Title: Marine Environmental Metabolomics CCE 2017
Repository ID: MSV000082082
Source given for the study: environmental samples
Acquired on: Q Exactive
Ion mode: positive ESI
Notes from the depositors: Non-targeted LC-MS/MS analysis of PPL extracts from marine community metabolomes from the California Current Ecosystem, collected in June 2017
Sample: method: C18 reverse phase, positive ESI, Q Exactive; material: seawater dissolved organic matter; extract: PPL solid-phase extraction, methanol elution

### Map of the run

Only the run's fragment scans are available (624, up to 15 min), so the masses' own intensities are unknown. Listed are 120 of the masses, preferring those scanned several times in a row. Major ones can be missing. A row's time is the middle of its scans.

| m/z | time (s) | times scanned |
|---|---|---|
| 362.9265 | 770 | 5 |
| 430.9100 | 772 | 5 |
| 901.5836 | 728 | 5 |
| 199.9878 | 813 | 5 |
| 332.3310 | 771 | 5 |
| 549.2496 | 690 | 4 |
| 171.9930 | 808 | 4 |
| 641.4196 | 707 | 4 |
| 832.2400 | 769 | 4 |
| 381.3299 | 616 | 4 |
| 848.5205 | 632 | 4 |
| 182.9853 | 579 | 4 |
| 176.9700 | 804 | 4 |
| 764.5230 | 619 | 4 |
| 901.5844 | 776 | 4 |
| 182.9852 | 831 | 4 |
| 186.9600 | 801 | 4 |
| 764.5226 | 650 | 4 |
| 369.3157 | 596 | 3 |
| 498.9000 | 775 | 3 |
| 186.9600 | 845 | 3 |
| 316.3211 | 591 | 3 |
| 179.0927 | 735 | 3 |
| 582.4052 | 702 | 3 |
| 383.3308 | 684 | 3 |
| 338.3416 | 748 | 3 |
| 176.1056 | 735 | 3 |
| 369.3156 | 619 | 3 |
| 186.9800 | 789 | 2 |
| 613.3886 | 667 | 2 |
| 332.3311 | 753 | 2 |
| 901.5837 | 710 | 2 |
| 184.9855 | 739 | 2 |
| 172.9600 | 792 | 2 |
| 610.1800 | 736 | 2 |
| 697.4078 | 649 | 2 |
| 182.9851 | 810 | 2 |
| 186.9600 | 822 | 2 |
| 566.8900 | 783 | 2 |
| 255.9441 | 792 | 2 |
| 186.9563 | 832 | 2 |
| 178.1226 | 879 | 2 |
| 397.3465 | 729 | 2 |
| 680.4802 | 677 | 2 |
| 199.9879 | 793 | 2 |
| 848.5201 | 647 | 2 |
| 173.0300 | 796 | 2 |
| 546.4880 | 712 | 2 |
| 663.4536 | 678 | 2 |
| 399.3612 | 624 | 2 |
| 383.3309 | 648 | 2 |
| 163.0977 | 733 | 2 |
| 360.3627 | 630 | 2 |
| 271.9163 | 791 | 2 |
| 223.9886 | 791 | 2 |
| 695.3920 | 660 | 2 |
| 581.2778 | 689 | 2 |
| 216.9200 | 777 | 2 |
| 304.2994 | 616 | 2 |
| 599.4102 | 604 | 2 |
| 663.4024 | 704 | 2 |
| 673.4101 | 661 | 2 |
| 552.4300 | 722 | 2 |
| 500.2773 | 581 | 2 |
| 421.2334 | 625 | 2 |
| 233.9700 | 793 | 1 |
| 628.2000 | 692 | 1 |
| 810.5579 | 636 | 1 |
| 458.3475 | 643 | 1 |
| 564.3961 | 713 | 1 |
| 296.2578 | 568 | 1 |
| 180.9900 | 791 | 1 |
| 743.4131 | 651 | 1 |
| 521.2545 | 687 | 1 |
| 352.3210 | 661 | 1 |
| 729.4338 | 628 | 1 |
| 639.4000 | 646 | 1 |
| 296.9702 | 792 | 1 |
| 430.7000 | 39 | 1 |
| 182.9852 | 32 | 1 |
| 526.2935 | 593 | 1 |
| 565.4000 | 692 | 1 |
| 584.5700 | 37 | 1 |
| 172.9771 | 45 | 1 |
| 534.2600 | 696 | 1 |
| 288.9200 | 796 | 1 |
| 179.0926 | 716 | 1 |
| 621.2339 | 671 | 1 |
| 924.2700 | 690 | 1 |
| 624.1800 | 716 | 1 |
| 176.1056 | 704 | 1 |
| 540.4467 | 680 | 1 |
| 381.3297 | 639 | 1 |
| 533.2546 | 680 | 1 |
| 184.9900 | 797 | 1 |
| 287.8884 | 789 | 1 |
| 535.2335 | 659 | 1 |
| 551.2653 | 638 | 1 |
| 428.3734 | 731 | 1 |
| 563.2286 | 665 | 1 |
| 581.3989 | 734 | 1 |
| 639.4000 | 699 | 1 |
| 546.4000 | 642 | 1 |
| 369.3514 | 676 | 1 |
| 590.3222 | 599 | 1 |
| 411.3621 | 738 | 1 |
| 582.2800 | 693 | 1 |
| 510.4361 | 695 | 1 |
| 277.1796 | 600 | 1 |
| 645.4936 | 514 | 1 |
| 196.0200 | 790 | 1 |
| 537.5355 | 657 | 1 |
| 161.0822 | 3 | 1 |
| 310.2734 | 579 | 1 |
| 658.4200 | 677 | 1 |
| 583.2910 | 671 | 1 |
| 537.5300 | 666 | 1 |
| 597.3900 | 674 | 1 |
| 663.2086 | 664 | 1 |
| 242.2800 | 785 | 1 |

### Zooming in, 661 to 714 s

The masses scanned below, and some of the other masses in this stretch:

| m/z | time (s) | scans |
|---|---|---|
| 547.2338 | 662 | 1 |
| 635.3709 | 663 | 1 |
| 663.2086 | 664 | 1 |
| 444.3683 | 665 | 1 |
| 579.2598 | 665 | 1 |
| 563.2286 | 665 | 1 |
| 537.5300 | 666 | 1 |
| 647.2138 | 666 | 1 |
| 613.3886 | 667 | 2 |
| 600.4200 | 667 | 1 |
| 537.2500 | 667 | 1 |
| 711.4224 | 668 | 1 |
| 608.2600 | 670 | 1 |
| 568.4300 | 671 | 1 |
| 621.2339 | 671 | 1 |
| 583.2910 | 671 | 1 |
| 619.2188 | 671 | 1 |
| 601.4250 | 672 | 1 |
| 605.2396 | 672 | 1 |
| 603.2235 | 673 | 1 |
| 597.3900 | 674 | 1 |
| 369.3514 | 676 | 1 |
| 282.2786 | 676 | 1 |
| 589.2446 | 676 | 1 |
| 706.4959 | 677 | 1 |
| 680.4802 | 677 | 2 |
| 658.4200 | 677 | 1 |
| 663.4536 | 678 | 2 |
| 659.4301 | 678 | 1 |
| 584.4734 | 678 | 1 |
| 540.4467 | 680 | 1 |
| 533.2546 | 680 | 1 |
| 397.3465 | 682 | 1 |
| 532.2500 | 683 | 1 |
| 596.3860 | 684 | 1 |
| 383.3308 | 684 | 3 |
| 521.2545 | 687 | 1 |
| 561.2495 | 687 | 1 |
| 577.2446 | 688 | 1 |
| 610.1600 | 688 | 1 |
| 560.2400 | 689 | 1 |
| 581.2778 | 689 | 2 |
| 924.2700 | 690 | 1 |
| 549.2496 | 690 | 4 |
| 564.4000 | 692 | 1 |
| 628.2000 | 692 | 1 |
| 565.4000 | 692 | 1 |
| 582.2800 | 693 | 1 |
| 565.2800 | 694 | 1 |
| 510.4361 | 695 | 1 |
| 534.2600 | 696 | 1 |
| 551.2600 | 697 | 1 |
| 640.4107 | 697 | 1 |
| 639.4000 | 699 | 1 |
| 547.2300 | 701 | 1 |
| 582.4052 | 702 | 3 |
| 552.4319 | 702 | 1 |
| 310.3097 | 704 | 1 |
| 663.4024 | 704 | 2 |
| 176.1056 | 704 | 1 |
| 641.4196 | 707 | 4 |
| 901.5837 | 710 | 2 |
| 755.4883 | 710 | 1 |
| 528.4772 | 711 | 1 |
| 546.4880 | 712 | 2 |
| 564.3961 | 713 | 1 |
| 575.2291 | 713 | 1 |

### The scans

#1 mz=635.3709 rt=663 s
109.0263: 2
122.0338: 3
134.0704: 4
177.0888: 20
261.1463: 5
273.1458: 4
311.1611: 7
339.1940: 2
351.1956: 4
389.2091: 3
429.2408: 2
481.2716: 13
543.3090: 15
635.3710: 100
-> C40H52NaO5+; most likely C40H52O5 as [M+Na]+. No structure assigned. This ion alone may not settle the call.
Fragment ions: 109.0263 C4H6NaO2+; 177.0888 C9H14NaO2+; 261.1463 C14H22NaO3+; 273.1458 C15H22NaO3+; 311.1611 C18H24NaO3+; 339.1940 C20H28NaO3+; 351.1956 C23H27O3+; 389.2091 C24H30NaO3+; 481.2716 C31H38NaO3+; 635.3710 C40H52NaO5+ precursor

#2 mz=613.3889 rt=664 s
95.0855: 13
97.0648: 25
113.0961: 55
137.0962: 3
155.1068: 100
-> Elutes with scan 1, and the two masses fit one molecule, C40H52O5, as [M+Na]+ there and [M+H]+ here. The ion is then C40H53O5+.
Fragment ions: 95.0855 C7H11+; 97.0648 C6H9O+; 113.0961 C7H13O+; 155.1068 C9H15O2+

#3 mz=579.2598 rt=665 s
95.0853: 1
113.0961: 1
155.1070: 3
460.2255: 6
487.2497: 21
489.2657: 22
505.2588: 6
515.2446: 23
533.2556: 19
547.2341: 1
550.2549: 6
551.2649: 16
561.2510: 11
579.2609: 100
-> Precursor loses H2O to 561.2510, CO to 551.2649, CH2O2 to 533.2556, CH2O2 + H2O to 515.2446. Formula candidates: C33H39O9+, score 0.55; C21H43N2O16+, score 0.32; C34H35N4O5+, score 0.13. Under C33H39O9+: peaks explained: 561.2510 C33H37O8+, 551.2649 C32H39O8+, 547.2341 C32H35O8+, 533.2556 C32H37O7+, 515.2446 C32H35O6+, 505.2588 C31H37O6+, 489.2657 C31H37O5+, 487.2497 C31H35O5+, 155.1070 C9H15O2+, 113.0961 C7H13O+, 95.0853 C7H11+.

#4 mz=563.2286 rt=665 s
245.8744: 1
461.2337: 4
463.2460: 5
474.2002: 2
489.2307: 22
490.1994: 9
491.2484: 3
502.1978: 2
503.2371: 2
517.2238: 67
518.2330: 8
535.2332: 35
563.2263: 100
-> Precursor loses CO to 535.2332, CH2O2 to 517.2238. Formula candidates: C27H40NaO9S+, score 0.12.

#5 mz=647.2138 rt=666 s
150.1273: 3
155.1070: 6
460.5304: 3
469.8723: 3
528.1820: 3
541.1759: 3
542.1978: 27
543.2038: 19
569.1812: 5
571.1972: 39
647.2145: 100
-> C36H31N4O8+; most likely C36H30N4O8 as [M+H]+. No structure assigned. Class: Tetrapyrroles and derivatives.
Fragment ions: 150.1273 C10H16N+; 155.1070 C9H15O2+; 528.1820 C34H26NO5+; 541.1759 C34H25N2O5+; 542.1978 C35H28NO5+; 569.1812 C34H25N4O5+ loss of C2H6O3; 571.1972 C34H27N4O5+ loss of C2H4O3; 647.2145 C36H31N4O8+ precursor

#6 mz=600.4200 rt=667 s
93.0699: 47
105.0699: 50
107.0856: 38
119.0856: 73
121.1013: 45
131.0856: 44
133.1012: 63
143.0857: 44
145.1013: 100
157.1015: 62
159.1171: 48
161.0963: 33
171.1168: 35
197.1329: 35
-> Low-mass fragments fit 171.1168 C13H15+, 159.1171 C12H15+, 157.1015 C12H13+, 145.1013 C11H13+, 143.0857 C11H11+, 133.1012 C10H13+, 131.0856 C10H11+, 121.1013 C9H13+, 119.0856 C9H11+, 107.0856 C8H11+, 105.0699 C8H9+, 93.0699 C7H9+. Formula candidates: C43H54NO+, score 0.37.

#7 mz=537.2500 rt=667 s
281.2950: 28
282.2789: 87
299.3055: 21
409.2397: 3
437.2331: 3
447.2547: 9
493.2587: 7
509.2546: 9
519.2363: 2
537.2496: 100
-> Precursor loses CO to 509.2546. Formula candidates: C23H41N2O10S+, score 0.13.

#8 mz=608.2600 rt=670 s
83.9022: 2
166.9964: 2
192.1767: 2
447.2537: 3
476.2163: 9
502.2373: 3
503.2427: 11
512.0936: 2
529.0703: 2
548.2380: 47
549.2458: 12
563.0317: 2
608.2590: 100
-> Precursor loses C2H4O2 to 548.2380, C5H8O4 to 476.2163. Formula candidates: C32H38N3O9+, score 0.12.

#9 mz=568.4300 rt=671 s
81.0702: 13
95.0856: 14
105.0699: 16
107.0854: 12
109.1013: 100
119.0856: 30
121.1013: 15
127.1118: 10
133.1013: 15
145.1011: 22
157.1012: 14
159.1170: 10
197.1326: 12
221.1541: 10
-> Low-mass fragments fit 159.1170 C12H15+, 157.1012 C12H13+, 145.1011 C11H13+, 133.1013 C10H13+, 127.1118 C8H15O+, 121.1013 C9H13+, 119.0856 C9H11+, 109.1013 C8H13+, 107.0854 C8H11+, 105.0699 C8H9+, 95.0856 C7H11+, 81.0702 C6H9+.

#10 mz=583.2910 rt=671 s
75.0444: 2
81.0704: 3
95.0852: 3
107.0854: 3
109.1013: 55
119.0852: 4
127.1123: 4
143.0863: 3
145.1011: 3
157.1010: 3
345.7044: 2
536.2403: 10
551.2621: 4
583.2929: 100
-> Formula candidates: C33H43O9+, score 0.75. If right, neutral C33H42O9, [M+H]+. Under C33H43O9+: peaks explained: 551.2621 C32H39O8+, 157.1010 C12H13+, 145.1011 C11H13+, 143.0863 C11H11+, 127.1123 C8H15O+, 119.0852 C9H11+, 109.1013 C8H13+, 107.0854 C8H11+, 95.0852 C7H11+, 81.0704 C6H9+, 75.0444 C3H7O2+.

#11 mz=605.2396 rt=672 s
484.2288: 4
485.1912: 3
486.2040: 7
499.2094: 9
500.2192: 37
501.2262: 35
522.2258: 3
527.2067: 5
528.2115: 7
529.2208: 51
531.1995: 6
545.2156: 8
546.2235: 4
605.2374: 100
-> Ion formula C35H33N4O6+; adduct and structure open.

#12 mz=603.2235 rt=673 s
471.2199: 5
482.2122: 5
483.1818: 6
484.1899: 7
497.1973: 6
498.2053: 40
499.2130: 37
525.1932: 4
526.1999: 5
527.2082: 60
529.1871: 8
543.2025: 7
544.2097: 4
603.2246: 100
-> Ion formula probably C35H31N4O6+.
Fragment ions: 482.2122 C34H28NO2+; 484.1899 C33H26NO3+; 525.1932 C33H25N4O3+ loss of C2H6O3; 527.2082 C33H27N4O3+ loss of C2H4O3; 529.1871 C32H25N4O4+ loss of C3H6O2; 543.2025 C33H27N4O4+ loss of C2H4O2; 603.2246 C35H31N4O6+ precursor
Structure candidates for C35H30N4O6 [M+H]+, most likely first: 0.46 C=CC1=C(C)C2=NC1=CC1=C(C)C3=C(O)C(O)(C(=O)OC)C(=C4N=C(C=c5[nH]c(c(C=C)c5C)=C2)C(C)=C4C=CC(=O)O)C3=N1; 0.54 none of these

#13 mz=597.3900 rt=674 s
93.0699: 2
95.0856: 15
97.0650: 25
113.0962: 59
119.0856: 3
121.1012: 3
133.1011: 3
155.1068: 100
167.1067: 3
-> Low-mass fragments fit 155.1068 C9H15O2+, 113.0962 C7H13O+, 97.0650 C6H9O+, 95.0856 C7H11+. Formula candidates: C35H53N2O6+, score 0.47.

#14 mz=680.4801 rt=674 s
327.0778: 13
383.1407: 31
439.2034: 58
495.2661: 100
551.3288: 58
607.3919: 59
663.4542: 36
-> [M+NH4]+ of C42H63O4P, probably Tris(2,4-di-tert-butylphenyl)phosphate, CC(C)(C)c1ccc(OP(=O)(Oc2ccc(C(C)(C)C)cc2C(C)(C)C)Oc2ccc(C(C)(C)C)cc2C(C)(C)C)c(C(C)(C)C)c1. Class: Organic phosphoric acids and derivatives.
Fragment ions: 327.0778 C18H16O4P+; 383.1407 C22H24O4P+; 439.2034 C26H32O4P+; 495.2661 C30H40O4P+; 551.3288 C34H48O4P+; 607.3919 C38H56O4P+ loss of C4H11N; 663.4542 C42H64O4P+ loss of NH3
Structure candidates for C42H63O4P [M+NH4]+, most likely first: 0.84 Tris(2,4-di-tert-butylphenyl)phosphate, CC(C)(C)c1ccc(OP(=O)(Oc2ccc(C(C)(C)C)cc2C(C)(C)C)Oc2ccc(C(C)(C)C)cc2C(C)(C)C)c(C(C)(C)C)c1; 0.16 none of these

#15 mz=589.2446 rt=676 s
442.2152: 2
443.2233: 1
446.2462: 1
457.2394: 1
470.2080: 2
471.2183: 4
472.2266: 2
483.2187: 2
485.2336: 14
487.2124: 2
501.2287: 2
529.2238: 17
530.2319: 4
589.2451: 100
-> Ion formula probably C35H33N4O5+.
Fragment ions: 470.2080 C28H28N3O4+; 472.2266 C33H30NO2+; 487.2124 C31H27N4O2+; 501.2287 C32H29N4O2+ loss of C3H4O3; 529.2238 C33H29N4O3+ loss of C2H4O2; 589.2451 C35H33N4O5+ precursor
Structure candidates for C35H32N4O5 [M+H]+, most likely first: 0.27 C=CC1=C(C)c2cc3[nH]c(c(C=CC(=O)O)c3C)c3c4nc(cc5[nH]c(cc1n2)c(C)c5CC)C(C)=C4C(=O)C3C(=O)OC; 0.73 none of these

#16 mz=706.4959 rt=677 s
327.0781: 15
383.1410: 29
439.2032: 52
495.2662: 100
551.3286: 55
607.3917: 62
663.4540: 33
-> Formula candidates: C44H69NO4P+, score 0.10.

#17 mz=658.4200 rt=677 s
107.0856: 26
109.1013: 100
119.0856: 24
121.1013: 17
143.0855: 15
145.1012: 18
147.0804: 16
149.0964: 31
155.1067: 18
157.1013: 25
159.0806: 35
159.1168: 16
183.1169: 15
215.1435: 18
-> Low-mass fragments fit 159.1168 C12H15+, 157.1013 C12H13+, 155.1067 C9H15O2+, 149.0964 C10H13O+, 145.1012 C11H13+, 143.0855 C11H11+, 121.1013 C9H13+, 119.0856 C9H11+, 109.1013 C8H13+, 107.0856 C8H11+.

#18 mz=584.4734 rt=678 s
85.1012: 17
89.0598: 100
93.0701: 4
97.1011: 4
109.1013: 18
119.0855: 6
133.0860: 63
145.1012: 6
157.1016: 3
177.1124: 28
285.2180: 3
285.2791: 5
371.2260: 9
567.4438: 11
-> Tentatively CCCCCCCCCCCCCCOCCOCCOCCOCCOCCOCCOCCOCCO or a related isomer (C30H62O9, [M+NH4]+). Class: Organooxygen compounds. This scan alone may not settle the call.
Fragment ions: 85.1012 C6H13+; 89.0598 C4H9O2+; 93.0701 C7H9+; 109.1013 C8H13+; 119.0855 C9H11+; 133.0860 C6H13O3+; 145.1012 C11H13+; 177.1124 C8H17O4+; 285.2791 C18H37O2+

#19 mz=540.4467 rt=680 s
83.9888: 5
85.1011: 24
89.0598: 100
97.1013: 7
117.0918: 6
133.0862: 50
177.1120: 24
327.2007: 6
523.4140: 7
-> Tentatively CCCCCCCCCCCCCCOCCOCCOCCOCCOCCOCCOCCO or a related isomer (C28H58O8, [M+NH4]+). Class: Organooxygen compounds.
Fragment ions: 85.1011 C6H13+; 97.1013 C7H13+; 117.0918 C6H13O2+; 327.2007 C14H31O8+

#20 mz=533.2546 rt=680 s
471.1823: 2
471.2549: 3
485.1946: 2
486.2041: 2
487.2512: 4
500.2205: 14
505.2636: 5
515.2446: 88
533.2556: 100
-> C33H33N4O3+; most likely C33H32N4O3 as [M+H]+. No structure assigned. Class: Tetrapyrroles and derivatives.
Fragment ions: 487.2512 C32H31N4O+ loss of CH2O2; 500.2205 C32H28N4O2+•; 515.2446 C33H31N4O2+ loss of H2O; 533.2556 C33H33N4O3+ precursor

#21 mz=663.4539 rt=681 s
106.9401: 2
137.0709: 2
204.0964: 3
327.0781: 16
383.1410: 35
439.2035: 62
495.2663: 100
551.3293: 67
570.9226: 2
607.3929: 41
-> Comes out with scan 14, and the two masses fit one molecule, C42H63O4P, as [M+NH4]+ there and [M+H]+ here. Neutral formula C42H63O4P ([M+H]+); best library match Tris(2,4-di-tert-butylphenyl)phosphate, SMILES CC(C)(C)c1ccc(OP(=O)(Oc2ccc(C(C)(C)C)cc2C(C)(C)C)Oc2ccc(C(C)(C)C)cc2C(C)(C)C)c(C(C)(C)C)c1. Belongs to Organic acids and derivatives / Organic phosphoric acids and derivatives.
Fragment ions: 383.1410 C22H24O4P+; 439.2035 C26H32O4P+; 495.2663 C30H40O4P+; 551.3293 C34H48O4P+; 607.3929 C38H56O4P+ loss of C4H8

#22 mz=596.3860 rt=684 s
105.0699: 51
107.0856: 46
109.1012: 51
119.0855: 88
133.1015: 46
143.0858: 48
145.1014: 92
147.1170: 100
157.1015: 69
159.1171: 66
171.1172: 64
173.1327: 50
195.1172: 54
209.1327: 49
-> Low-mass fragments fit 173.1327 C13H17+, 171.1172 C13H15+, 159.1171 C12H15+, 157.1015 C12H13+, 147.1170 C11H15+, 145.1014 C11H13+, 143.0858 C11H11+, 133.1015 C10H13+, 119.0855 C9H11+, 109.1012 C8H13+, 107.0856 C8H11+, 105.0699 C8H9+. Formula candidates: C36H55NO4P+, score 0.13.

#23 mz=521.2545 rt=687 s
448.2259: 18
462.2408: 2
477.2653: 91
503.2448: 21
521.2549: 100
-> C32H33N4O3+; most likely C32H32N4O3 as [M+H]+. No structure assigned.
Fragment ions: 477.2653 C31H33N4O+ loss of CO2; 503.2448 C32H31N4O2+ loss of H2O; 521.2549 C32H33N4O3+ precursor

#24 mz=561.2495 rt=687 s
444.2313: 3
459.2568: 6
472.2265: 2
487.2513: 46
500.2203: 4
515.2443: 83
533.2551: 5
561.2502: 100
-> Ion formula probably C34H33N4O4+.
Fragment ions: 515.2443 C33H31N4O2+ loss of CH2O2; 533.2551 C33H33N4O3+ loss of CO; 561.2502 C34H33N4O4+ precursor

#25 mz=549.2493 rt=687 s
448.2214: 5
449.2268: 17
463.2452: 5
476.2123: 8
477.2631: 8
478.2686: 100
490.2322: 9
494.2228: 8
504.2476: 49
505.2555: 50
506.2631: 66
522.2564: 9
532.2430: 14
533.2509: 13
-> Ion formula C33H33N4O4+; adduct and structure open. This scan alone may not settle the call. Much of the strong signal is not assigned to this ion.

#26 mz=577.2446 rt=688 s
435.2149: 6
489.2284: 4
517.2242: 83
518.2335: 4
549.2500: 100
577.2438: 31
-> Ion formula probably C34H33N4O5+. Class: Tetrapyrroles and derivatives.
Fragment ions: 517.2242 C32H29N4O3+ loss of C2H4O2; 549.2500 C33H33N4O4+ loss of CO; 577.2438 C34H33N4O5+ precursor
Structure candidates for C34H32N4O5 [M+H]+, most likely first: 0.07 C=Cc1c(C)c2cc3nc(c4c5[nH]c(cc6nc(cc1[nH]2)C(C)=C6CC)c(C)c5C(=O)OC4=O)C(CCC(=O)OC)=C3C; 0.06 C=CC1=C(C)c2cc3nc(c4c5[nH]c(cc6[nH]c(cc1n2)c(C)c6CC)c(C)c5C(=O)OC(=O)C4)C(=CCC(=O)O)C3C; 0.04 C=Cc1c(C)c2cc3nc(c4c5nc(cc6[nH]c(cc1[nH]2)c(C)c6CC)C(C)=C5C(=O)OC(=O)C4)C1(C3)CC1CC(=O)O; 0.83 none of these

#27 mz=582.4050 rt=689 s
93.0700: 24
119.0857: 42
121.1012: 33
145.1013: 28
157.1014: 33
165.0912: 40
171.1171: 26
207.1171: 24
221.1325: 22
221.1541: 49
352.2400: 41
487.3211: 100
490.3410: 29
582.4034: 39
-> Low-mass fragments fit 171.1171 C13H15+, 157.1014 C12H13+, 145.1013 C11H13+, 121.1012 C9H13+, 119.0857 C9H11+, 93.0700 C7H9+.

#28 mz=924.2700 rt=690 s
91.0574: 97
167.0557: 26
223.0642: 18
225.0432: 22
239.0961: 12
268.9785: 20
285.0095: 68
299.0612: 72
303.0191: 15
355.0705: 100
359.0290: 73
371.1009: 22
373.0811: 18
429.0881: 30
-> Reads as siloxane background ion.

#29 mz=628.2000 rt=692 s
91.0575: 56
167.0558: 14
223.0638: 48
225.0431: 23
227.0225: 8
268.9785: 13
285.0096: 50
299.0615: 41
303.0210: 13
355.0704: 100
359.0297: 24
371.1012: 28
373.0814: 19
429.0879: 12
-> Reads as siloxane background ion.

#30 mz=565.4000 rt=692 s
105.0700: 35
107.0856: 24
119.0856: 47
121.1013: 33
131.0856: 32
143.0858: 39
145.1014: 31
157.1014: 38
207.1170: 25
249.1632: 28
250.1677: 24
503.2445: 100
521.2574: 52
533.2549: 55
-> Low-mass fragments fit 157.1014 C12H13+, 145.1014 C11H13+, 143.0858 C11H11+, 131.0856 C10H11+, 121.1013 C9H13+, 119.0856 C9H11+, 107.0856 C8H11+, 105.0700 C8H9+.

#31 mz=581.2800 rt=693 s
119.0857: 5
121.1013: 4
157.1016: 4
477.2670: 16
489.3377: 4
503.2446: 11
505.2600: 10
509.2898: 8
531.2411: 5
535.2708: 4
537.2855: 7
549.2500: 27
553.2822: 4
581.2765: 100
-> Low-mass fragments fit 157.1016 C12H13+, 121.1013 C9H13+, 119.0857 C9H11+.

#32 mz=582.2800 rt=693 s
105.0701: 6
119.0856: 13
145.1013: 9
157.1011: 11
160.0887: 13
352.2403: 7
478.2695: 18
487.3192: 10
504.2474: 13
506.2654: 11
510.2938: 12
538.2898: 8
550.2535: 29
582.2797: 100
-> Ion formula probably C34H37N4O5+. The selected precursor is its M+1 isotope peak.

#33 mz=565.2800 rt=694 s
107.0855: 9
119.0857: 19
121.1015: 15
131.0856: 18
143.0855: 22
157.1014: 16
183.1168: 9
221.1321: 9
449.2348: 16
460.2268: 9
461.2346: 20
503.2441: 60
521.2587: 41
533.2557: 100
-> Ion formula probably C34H37N4O4+.
Fragment ions: 107.0855 C8H11+; 119.0857 C9H11+; 121.1015 C9H13+; 131.0856 C10H11+; 143.0855 C11H11+; 157.1014 C12H13+; 183.1168 C14H15+; 221.1321 C17H17+; 449.2348 C29H29N4O+; 460.2268 C32H30NO2+; 461.2346 C30H29N4O+; 503.2441 C32H31N4O2+ loss of C2H6O2; 533.2557 C33H33N4O3+ loss of CH4O
Structure candidates for C34H36N4O4 [M+H]+, most likely first: 0.18 C=Cc1c2[nH]c(c1C)C=C1NC(=C3c4[nH]c(c(C)c4C(=O)C3C(=O)OC)C=c3[nH]c(c(C=O)c3CC)=C2)C(CC)C1C; 0.09 C=Cc1c2[nH]c(c1C)C=C1NC(=C3c4[nH]c(c(C)c4C(=O)C3C(=O)OC)C=c3[nH]c(c(C)c3C)=C2)C(CCC=O)C1C; 0.05 C=Cc1c2[nH]c(c1C)C=C1NC(=C3c4[nH]c(c(C)c4C(=O)C3C=O)C=c3[nH]c(c(C)c3CC)=C2)C(CCC(=O)O)C1C; 0.68 none of these

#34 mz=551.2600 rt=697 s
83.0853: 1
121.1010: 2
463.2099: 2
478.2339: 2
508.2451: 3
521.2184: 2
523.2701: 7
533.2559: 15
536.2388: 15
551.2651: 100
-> Low-mass fragments fit 121.1010 C9H13+, 83.0853 C6H11+.

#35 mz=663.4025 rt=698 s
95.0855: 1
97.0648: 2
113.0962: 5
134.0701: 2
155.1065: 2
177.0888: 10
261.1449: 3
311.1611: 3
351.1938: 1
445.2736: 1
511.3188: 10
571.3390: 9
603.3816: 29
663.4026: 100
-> C42H56NaO5+; most likely C42H56O5 as [M+Na]+. No structure assigned. Class: Prenol lipids.
Fragment ions: 97.0648 C6H9O+; 113.0962 C7H13O+; 155.1065 C9H15O2+; 177.0888 C9H14NaO2+; 311.1611 C18H24NaO3+; 351.1938 C21H28NaO3+; 571.3390 C35H48NaO5+ loss of C7H8; 603.3816 C40H52NaO3+ loss of C2H4O2; 663.4026 C42H56NaO5+ precursor
Structure candidates for C42H56O5 [M+Na]+, most likely first: 0.33 Crassostreaxanthin A acetate, CC(=O)CC1CC(C)C(C)(CC(=O)C(C)=CC=CC(C)=CC=CC=C(C)C=CC=C(C)C#CC2=C(C)CC(OC(C)=O)CC2(C)C)O1; 0.67 none of these

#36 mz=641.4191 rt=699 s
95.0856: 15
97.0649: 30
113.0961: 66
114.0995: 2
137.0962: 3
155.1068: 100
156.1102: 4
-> Comes out with scan 35, and the two masses fit one molecule, C42H56O5, as [M+Na]+ there and [M+H]+ here. Tentatively Crassostreaxanthin A acetate, CC(=O)CC1CC(C)C(C)(CC(=O)C(C)=CC=CC(C)=CC=CC=C(C)C=CC=C(C)C#CC2=C(C)CC(OC(C)=O)CC2(C)C)O1 (C42H56O5, [M+H]+).
Fragment ions: 95.0856 C7H11+; 97.0649 C6H9O+; 113.0961 C7H13O+; 155.1068 C9H15O2+
Structure candidates for C42H56O5 [M+H]+, most likely first: 0.66 Crassostreaxanthin A acetate, CC(=O)CC1CC(C)C(C)(CC(=O)C(C)=CC=CC(C)=CC=CC=C(C)C=CC=C(C)C#CC2=C(C)CC(OC(C)=O)CC2(C)C)O1; 0.34 none of these

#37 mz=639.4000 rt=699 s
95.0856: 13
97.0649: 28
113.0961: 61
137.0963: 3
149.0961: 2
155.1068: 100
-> Low-mass fragments fit 155.1068 C9H15O2+, 113.0961 C7H13O+, 97.0649 C6H9O+, 95.0856 C7H11+. Formula candidates: C37H55N2O7+, score 0.29; C35H60O8P+, score 0.18.

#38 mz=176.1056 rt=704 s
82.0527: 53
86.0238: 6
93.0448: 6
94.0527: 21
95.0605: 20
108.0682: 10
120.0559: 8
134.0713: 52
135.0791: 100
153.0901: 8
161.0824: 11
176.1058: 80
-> Low-mass fragments fit 161.0824 C8H9N4+, 134.0713 C7H8N3+, 120.0559 C6H6N3+.

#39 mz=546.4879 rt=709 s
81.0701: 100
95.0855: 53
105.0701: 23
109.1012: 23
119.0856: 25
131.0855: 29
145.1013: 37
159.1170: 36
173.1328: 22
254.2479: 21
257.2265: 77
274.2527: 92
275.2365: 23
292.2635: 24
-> Ion formula C35H64NO3+; adduct and structure open.
Fragment ions: 81.0701 C6H9+; 95.0855 C7H11+; 105.0701 C8H9+; 109.1012 C8H13+; 119.0856 C9H11+; 131.0855 C10H11+; 145.1013 C11H13+; 159.1170 C12H15+; 173.1328 C13H17+; 254.2479 C16H32NO+; 257.2265 C19H29+; 274.2527 C19H32N+; 275.2365 C19H31O+; 292.2635 C19H34NO+

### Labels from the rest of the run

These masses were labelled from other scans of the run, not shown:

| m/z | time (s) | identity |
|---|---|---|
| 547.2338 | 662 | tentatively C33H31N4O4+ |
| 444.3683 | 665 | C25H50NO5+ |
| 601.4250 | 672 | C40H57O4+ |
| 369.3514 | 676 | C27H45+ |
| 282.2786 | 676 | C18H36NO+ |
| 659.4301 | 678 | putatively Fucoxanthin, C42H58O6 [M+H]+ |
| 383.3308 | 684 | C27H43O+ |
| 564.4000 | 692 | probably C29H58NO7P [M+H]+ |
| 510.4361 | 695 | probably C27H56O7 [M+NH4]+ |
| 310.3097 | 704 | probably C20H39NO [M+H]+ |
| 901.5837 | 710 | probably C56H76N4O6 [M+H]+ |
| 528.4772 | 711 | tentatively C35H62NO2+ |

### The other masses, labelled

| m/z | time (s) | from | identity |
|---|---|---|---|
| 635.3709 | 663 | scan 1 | probably C40H52O5 [M+Na]+ |
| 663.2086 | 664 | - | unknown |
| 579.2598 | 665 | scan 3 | unknown |
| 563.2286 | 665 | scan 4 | unknown |
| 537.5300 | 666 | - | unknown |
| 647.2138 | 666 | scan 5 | probably C36H30N4O8 [M+H]+ |
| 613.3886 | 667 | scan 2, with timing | probably [M+H]+ of the molecule that gives 635.3709 (C40H52O5) |
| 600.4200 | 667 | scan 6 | unknown |
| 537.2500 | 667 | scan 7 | unknown |
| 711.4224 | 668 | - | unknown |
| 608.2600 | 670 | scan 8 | unknown |
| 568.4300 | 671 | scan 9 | unknown |
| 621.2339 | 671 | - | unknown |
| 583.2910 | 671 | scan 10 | unknown |
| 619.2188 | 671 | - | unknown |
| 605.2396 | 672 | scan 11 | probably C35H33N4O6+ |
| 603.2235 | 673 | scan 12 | tentatively C35H31N4O6+ |
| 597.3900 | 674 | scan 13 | unknown |
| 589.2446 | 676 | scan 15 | tentatively C35H33N4O5+ |
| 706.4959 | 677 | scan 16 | unknown |
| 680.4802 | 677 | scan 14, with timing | probably [M+NH4]+ of the molecule that gives 663.4536 (putatively Tris(2,4-di-tert-butylphenyl)phosphate), usually a lab contaminant |
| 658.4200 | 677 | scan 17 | unknown |
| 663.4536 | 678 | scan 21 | putatively Tris(2,4-di-tert-butylphenyl)phosphate, C42H63O4P [M+H]+, usually a lab contaminant |
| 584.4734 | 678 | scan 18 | tentatively CCCCCCCCCCCCCCOCCOCCOCCOCCOCCOCCOCCOCCO or an isomer, C30H62O9 [M+NH4]+, usually a lab contaminant |
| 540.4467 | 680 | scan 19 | tentatively CCCCCCCCCCCCCCOCCOCCOCCOCCOCCOCCOCCO or an isomer, C28H58O8 [M+NH4]+, usually a lab contaminant |
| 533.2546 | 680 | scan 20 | probably C33H32N4O3 [M+H]+ |
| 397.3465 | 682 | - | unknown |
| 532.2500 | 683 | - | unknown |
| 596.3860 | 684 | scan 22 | unknown |
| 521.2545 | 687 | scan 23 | probably C32H32N4O3 [M+H]+ |
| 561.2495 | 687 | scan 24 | tentatively C34H33N4O4+ |
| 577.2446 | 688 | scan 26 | tentatively C34H33N4O5+ |
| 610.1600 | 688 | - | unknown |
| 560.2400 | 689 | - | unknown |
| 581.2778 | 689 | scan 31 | unknown |
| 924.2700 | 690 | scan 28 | probably a siloxane background ion |
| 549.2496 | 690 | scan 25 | probably C33H33N4O4+ (the spectrum may be mixed) |
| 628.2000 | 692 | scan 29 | probably a siloxane background ion |
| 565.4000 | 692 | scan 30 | unknown |
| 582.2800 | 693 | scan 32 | perhaps an isotope peak of C34H37N4O5+ |
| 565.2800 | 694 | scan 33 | tentatively C34H37N4O4+ |
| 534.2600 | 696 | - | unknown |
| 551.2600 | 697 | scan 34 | unknown |
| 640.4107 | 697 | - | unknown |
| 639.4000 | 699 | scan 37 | unknown |
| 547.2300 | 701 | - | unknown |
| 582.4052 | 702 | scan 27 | unknown |
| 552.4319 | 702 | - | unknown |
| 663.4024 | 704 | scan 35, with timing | probably [M+Na]+ of the molecule that gives 641.4196 (tentatively Crassostreaxanthin A acetate) |
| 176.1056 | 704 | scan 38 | unknown |
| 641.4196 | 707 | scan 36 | tentatively Crassostreaxanthin A acetate, C42H56O5 [M+H]+ |
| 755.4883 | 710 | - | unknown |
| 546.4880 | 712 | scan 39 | C35H64NO3+ |
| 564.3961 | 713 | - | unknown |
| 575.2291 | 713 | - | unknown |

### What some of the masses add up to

- At 663 s, 2 masses probably come from one molecule, C40H52O5: 635.3709 [M+Na]+ and 613.3886 [M+H]+.
- At 678 s, 2 masses probably come from one molecule, putatively Tris(2,4-di-tert-butylphenyl)phosphate (C42H63O4P), usually a lab contaminant: 663.4536 [M+H]+ and 680.4802 [M+NH4]+.
- At 707 s, 2 masses probably come from one molecule, tentatively Crassostreaxanthin A acetate (C42H56O5): 641.4196 [M+H]+ and 663.4024 [M+Na]+.